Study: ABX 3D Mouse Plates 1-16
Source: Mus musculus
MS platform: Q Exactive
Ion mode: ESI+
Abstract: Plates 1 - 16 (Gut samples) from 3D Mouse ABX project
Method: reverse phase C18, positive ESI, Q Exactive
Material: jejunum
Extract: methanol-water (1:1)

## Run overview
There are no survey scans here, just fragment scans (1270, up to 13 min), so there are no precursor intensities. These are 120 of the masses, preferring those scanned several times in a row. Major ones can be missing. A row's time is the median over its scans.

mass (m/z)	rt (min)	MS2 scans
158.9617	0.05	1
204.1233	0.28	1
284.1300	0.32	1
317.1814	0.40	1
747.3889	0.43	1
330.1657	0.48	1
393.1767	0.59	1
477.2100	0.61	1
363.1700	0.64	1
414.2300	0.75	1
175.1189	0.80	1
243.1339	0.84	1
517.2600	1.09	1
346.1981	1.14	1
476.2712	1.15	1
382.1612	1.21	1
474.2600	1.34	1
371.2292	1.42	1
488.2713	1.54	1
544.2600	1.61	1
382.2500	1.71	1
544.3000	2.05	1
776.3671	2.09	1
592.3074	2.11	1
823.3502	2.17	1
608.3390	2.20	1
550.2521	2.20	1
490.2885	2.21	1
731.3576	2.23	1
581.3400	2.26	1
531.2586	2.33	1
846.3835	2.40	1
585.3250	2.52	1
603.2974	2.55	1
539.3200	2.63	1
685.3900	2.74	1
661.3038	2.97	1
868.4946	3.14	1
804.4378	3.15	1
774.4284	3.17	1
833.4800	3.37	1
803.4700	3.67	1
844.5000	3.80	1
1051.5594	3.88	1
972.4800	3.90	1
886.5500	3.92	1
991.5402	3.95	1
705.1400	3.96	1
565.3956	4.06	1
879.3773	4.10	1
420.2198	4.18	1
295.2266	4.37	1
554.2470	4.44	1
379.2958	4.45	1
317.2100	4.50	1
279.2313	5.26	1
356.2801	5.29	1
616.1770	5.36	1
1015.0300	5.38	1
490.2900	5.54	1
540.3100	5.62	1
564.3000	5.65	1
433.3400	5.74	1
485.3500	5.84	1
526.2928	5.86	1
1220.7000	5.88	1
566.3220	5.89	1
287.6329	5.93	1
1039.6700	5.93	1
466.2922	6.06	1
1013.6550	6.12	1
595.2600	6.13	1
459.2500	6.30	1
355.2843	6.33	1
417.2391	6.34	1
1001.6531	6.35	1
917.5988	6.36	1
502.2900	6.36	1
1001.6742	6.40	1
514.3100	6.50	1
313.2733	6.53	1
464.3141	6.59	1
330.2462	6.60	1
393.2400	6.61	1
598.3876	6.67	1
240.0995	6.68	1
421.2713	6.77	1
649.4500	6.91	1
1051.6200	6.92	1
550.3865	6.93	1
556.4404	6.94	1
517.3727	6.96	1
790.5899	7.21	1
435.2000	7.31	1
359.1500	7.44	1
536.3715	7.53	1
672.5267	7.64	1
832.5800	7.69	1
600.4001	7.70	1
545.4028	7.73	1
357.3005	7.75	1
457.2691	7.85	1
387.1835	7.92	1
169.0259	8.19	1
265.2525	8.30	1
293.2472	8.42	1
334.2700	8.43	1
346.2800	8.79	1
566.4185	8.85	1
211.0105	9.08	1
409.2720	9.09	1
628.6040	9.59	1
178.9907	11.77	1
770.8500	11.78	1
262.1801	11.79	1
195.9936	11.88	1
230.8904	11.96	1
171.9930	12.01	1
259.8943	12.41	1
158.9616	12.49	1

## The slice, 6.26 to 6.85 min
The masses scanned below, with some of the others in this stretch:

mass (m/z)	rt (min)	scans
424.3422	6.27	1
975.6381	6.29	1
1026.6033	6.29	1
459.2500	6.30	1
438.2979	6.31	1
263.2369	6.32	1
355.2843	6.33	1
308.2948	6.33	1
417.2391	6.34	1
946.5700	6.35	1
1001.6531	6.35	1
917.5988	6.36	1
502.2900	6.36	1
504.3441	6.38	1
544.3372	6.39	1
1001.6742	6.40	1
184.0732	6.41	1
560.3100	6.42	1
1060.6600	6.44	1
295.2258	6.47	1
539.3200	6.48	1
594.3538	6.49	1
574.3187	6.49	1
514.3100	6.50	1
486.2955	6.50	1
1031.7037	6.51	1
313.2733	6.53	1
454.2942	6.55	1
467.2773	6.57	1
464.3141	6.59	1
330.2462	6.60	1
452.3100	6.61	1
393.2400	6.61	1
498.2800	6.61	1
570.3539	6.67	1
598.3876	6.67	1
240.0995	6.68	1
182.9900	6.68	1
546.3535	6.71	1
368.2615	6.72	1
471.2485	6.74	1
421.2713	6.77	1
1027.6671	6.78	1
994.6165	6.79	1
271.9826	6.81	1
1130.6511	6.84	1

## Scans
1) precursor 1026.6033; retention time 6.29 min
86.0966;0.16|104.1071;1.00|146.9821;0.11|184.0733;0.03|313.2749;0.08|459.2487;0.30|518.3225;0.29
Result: By mass alone: 104.1071 C5H14NO+, 86.0966 C5H12N+. Possible markers: 104.1071 (choline).

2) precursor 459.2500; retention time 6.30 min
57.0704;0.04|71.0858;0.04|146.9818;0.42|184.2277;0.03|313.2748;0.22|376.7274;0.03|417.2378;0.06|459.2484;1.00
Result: Tentative composition C21H41NaO7P+. A better scan would help confirm this.
Peaks: 57.0704: C4H9+ | 71.0858: C5H11+ | 146.9818: C2H5NaO4P+ | 313.2748: C19H37O3+ | 417.2378: C19H39NaO6P+ (loss of C2H2O) | 459.2484: precursor
Ranked candidates for C21H41O7P [M+Na]+: C=COP(=O)(O)OCC(O)COC(=O)CCCCCCCCCCCCCCC 16% | CCCCCCCCCCCCCCCC(=O)OCC(O)COP1(=O)OCCO1 (in silico) 6% | not listed 78%

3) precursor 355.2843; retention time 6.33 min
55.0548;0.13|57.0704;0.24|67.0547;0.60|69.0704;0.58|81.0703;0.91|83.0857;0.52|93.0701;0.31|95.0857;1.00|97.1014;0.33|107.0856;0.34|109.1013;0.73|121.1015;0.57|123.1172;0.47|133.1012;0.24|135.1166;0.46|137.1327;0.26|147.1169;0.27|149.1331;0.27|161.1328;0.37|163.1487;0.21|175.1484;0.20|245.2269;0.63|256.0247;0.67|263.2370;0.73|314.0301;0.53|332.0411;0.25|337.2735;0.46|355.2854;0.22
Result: C21H39O4+; most likely C21H38O4 as [M+H]+. No structure assigned.
Peaks: 55.0548: C4H7+ | 57.0704: C4H9+ | 67.0547: C5H7+ | 69.0704: C5H9+ | 81.0703: C6H9+ | 83.0857: C6H11+ | 93.0701: C7H9+ | 95.0857: C7H11+ | 97.1014: C7H13+ | 107.0856: C8H11+ | 109.1013: C8H13+ | 121.1015: C9H13+ | 123.1172: C9H15+ | 133.1012: C10H13+ | 135.1166: C10H15+ | 137.1327: C10H17+ | 147.1169: C11H15+ | 149.1331: C11H17+ | 161.1328: C12H17+ | 163.1487: C12H19+ | 175.1484: C13H19+ | 245.2269: C18H29+ | 263.2370: C18H31O+ (loss of C3H8O3) | 337.2735: C21H37O3+ (loss of H2O) | 355.2854: precursor

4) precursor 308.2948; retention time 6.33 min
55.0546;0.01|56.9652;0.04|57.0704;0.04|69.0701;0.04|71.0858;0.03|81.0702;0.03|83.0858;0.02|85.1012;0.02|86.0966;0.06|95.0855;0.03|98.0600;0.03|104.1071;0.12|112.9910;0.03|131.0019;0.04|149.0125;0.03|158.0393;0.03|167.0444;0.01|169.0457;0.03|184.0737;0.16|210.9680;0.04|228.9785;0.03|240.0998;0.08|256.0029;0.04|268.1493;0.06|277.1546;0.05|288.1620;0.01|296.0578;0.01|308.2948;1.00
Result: By mass alone: 104.1071 C5H14NO+, 98.0600 C5H8NO+, 95.0855 C7H11+, 86.0966 C5H12N+, 85.1012 C6H13+, 83.0858 C6H11+, 81.0702 C6H9+, 71.0858 C5H11+, 69.0701 C5H9+, 57.0704 C4H9+, 55.0546 C4H7+. Possible markers: 104.1071 (choline).

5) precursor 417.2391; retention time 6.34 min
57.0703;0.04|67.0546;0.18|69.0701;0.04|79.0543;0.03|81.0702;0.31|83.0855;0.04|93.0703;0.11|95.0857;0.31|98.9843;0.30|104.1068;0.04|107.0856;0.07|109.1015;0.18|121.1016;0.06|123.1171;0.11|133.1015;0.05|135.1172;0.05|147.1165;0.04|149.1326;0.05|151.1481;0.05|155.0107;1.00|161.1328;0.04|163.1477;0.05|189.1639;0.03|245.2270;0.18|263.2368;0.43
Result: Tentative composition C21H38O6P+.
Peaks: 67.0546: C5H7+ | 69.0701: C5H9+ | 81.0702: C6H9+ | 93.0703: C7H9+ | 95.0857: C7H11+ | 98.9843: H4O4P+ | 107.0856: C8H11+ | 109.1015: C8H13+ | 121.1016: C9H13+ | 123.1171: C9H15+ | 133.1015: C10H13+ | 135.1172: C10H15+ | 149.1326: C11H17+ | 151.1481: C11H19+ | 155.0107: C3H8O5P+ | 163.1477: C12H19+ | 245.2270: C18H29+ | 263.2368: C18H31O+
Ranked candidates for C21H37O6P [M+H]+: CPA(18:2(9Z,12Z)/0:0), CCCCCC=CCC=CCCCCCCCC(=O)OCC1COP(=O)(O)O1 43% | not listed 57%

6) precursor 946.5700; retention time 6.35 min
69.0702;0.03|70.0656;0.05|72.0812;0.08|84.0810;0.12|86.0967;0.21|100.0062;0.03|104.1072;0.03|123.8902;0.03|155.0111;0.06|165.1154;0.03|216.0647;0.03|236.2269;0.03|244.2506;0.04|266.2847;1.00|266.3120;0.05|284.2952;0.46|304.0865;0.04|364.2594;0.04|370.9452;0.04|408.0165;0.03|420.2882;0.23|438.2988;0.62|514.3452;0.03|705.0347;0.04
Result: By mass alone: 86.0967 C5H12N+, 84.0810 C5H10N+, 72.0812 C4H10N+. Possible markers: 86.0967 (leucine or isoleucine immonium).

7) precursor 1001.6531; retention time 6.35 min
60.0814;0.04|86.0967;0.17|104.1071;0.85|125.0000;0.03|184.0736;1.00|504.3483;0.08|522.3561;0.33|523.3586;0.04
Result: By mass alone: 104.1071 C5H14NO+, 86.0967 C5H12N+. Possible markers: 104.1071 (choline).

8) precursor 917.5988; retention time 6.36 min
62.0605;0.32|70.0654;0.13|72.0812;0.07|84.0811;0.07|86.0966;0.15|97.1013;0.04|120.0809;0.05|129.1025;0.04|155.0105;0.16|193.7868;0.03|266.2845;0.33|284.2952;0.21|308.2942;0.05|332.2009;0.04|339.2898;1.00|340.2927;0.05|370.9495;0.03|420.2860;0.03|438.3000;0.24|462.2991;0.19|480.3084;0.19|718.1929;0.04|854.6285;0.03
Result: By mass alone: 86.0966 C5H12N+, 84.0811 C5H10N+, 72.0812 C4H10N+, 70.0654 C4H8N+, 62.0605 C2H8NO+.

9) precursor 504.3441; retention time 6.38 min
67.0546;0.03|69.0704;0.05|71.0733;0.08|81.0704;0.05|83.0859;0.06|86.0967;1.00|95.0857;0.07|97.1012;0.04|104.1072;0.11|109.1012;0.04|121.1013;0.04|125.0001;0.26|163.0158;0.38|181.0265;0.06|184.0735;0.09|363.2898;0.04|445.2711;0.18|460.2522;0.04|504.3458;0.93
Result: Tentative composition C26H51NO6P+. Likely class: Glycerophospholipids.
Peaks: 69.0704: C5H9+ | 81.0704: C6H9+ | 83.0859: C6H11+ | 86.0967: C5H12N+ | 95.0857: C7H11+ | 97.1012: C7H13+ | 104.1072: C5H14NO+ | 125.0001: C2H6O4P+ | 163.0158: C5H8O4P+ | 181.0265: C5H10O5P+ | 184.0735: C5H15NO4P+ | 445.2711: C23H42O6P+ (loss of C3H9N) | 504.3458: precursor

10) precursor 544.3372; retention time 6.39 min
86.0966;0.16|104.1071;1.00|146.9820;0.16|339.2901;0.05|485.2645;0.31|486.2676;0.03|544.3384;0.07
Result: LPC 18:1, C26H52NO7P, [M+Na]+ (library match). Compound class: lysophosphatidylcholine.
Peaks: 86.0966: C5H12N+ | 104.1071: C5H14NO+ | 146.9820: C2H5NaO4P+ | 339.2901: C21H39O3+ | 485.2645: C23H43NaO7P+ (loss of C3H9N) | 544.3384: precursor

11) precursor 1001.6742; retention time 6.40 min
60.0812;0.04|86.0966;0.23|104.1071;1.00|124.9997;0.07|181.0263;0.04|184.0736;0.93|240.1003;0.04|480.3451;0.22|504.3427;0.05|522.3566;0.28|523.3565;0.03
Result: By mass alone: 104.1071 C5H14NO+, 86.0966 C5H12N+. Possible markers: 104.1071 (choline).

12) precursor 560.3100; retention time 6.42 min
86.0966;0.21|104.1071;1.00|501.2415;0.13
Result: Elutes with scan 10, and the two masses fit one molecule, C26H52NO7P, as [M+Na]+ there and [M+K]+ here. Probably LPC 18:1, C26H52NO7P, as [M+K]+.
Peaks: 86.0966: C5H12N+ | 104.1071: C5H14NO+

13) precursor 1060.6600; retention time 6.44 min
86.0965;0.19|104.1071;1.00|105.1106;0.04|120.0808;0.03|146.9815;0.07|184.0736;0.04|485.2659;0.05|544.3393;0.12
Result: Tentatively the lipid PE O-20:2;O (C25H48NO8P, [2M+NH4]+). Another ion of the same compound would help confirm this.
Peaks: 86.0965: C5H12N+ | 104.1071: C5H14NO+

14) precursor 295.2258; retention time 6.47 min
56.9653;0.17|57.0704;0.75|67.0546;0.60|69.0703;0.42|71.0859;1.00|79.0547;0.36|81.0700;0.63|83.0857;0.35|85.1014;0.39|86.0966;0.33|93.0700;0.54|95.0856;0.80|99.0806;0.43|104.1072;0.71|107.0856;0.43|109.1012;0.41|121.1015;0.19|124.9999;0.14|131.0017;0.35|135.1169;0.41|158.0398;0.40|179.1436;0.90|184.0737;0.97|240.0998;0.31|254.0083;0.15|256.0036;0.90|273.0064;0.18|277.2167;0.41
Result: Precursor loses H2O to 277.2167. By mass alone: 135.1169 C10H15+, 121.1015 C9H13+, 109.1012 C8H13+, 107.0856 C8H11+, 104.1072 C5H14NO+, 99.0806 C6H11O+, 95.0856 C7H11+, 93.0700 C7H9+, 86.0966 C5H12N+, 85.1014 C6H13+, 83.0857 C6H11+, 81.0700 C6H9+, 79.0547 C6H7+, 71.0859 C5H11+, 69.0703 C5H9+, 67.0546 C5H7+, 57.0704 C4H9+. Possible markers: 104.1072 (choline).

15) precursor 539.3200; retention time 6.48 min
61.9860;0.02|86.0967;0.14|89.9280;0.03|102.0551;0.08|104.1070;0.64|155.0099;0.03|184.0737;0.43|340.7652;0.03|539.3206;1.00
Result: By mass alone: 104.1070 C5H14NO+, 102.0551 C4H8NO2+, 86.0967 C5H12N+. Possible markers: 104.1070 (choline).

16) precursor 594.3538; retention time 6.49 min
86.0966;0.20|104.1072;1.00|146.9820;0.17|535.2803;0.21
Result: Tentatively the lipid LPC 22:4 (C30H54NO7P, [M+Na]+).
Peaks: 86.0966: C5H12N+ | 104.1072: C5H14NO+ | 146.9820: C2H5NaO4P+ | 535.2803: C27H45NaO7P+ (loss of C3H9N)

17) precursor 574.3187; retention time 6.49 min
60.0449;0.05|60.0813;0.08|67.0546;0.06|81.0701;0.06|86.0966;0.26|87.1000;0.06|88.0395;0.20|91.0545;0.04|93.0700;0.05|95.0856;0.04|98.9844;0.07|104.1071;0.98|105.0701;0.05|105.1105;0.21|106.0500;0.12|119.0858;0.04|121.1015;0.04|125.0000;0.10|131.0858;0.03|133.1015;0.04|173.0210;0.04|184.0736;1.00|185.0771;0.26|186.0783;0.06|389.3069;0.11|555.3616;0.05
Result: By mass alone: 106.0500 C3H8NO3+, 105.0701 C8H9+, 104.1071 C5H14NO+, 88.0395 C3H6NO2+, 86.0966 C5H12N+, 81.0701 C6H9+, 67.0546 C5H7+, 60.0813 C3H10N+. Possible markers: 104.1071 (choline).

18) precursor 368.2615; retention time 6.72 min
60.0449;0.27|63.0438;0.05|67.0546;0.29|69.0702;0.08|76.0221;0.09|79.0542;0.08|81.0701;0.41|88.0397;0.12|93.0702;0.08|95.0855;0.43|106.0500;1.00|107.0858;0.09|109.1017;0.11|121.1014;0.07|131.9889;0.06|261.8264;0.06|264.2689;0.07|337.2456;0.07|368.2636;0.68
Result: C21H38NO2S+; most likely C21H37NO2S as [M+H]+. No structure assigned. A better scan would help confirm this.
Peaks: 60.0449: C2H6NO+ | 63.0438: C2H7O2+ | 67.0546: C5H7+ | 69.0702: C5H9+ | 76.0221: C2H6NS+ | 79.0542: C6H7+ | 81.0701: C6H9+ | 88.0397: C3H6NO2+ | 93.0702: C7H9+ | 95.0855: C7H11+ | 107.0858: C8H11+ | 109.1017: C8H13+ | 121.1014: C9H13+ | 264.2689: C18H34N+ | 368.2636: precursor
Ranked candidates for C21H37NO2S [M+H]+: CCCCCC=CCC=CCCCCCCCC1NC(C(=O)O)CS1 (in silico) 18% | not listed 82%

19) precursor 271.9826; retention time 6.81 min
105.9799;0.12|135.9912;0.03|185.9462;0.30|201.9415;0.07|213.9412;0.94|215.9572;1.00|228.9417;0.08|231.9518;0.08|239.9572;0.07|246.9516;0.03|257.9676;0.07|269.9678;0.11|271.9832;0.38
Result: Reads as inorganic or metal-containing ion.

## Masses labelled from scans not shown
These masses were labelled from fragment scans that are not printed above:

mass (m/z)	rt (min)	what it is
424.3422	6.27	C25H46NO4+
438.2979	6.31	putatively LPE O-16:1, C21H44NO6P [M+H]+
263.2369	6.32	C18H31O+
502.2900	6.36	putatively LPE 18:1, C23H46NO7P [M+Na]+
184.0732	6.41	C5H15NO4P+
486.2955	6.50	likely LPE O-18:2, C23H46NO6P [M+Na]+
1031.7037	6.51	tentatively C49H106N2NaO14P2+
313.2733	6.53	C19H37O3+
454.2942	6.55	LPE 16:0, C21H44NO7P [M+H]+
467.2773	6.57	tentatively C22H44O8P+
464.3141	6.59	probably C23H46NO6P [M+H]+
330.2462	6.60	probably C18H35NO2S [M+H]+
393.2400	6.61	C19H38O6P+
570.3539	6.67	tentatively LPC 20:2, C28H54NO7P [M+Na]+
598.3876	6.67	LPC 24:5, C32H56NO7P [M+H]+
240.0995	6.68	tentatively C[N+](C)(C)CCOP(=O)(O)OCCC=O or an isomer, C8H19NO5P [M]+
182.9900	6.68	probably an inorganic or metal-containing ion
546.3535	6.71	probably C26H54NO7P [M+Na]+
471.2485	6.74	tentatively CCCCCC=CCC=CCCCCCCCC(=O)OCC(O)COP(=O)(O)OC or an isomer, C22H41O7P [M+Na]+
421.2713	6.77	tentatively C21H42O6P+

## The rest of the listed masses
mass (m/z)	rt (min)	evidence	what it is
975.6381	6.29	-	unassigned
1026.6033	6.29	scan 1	unassigned
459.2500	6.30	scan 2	tentatively C21H41NaO7P+
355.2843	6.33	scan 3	probably C21H38O4 [M+H]+
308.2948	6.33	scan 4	unassigned
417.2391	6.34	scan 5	tentatively C21H38O6P+
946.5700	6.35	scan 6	unassigned
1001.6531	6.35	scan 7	unassigned
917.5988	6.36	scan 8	unassigned
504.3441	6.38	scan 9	tentatively C26H51NO6P+
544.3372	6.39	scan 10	putatively LPC 18:1, C26H52NO7P [M+Na]+
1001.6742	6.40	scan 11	unassigned
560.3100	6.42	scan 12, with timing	probably [M+K]+ of the molecule that gives 544.3372 (putatively LPC 18:1)
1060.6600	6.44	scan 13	tentatively PE O-20:2;O, C25H48NO8P [2M+NH4]+
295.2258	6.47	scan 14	unassigned
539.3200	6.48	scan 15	unassigned
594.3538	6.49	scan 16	tentatively LPC 22:4, C30H54NO7P [M+Na]+
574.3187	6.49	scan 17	unassigned
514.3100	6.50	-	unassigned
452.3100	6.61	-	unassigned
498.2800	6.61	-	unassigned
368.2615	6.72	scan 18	probably C21H37NO2S [M+H]+
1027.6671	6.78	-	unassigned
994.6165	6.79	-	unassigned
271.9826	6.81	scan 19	probably an inorganic or metal-containing ion
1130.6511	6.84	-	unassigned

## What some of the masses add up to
- At 6.39 min, 2 masses probably come from one molecule, putatively LPC 18:1 (C26H52NO7P): 544.3372 [M+Na]+ and 560.3100 [M+K]+.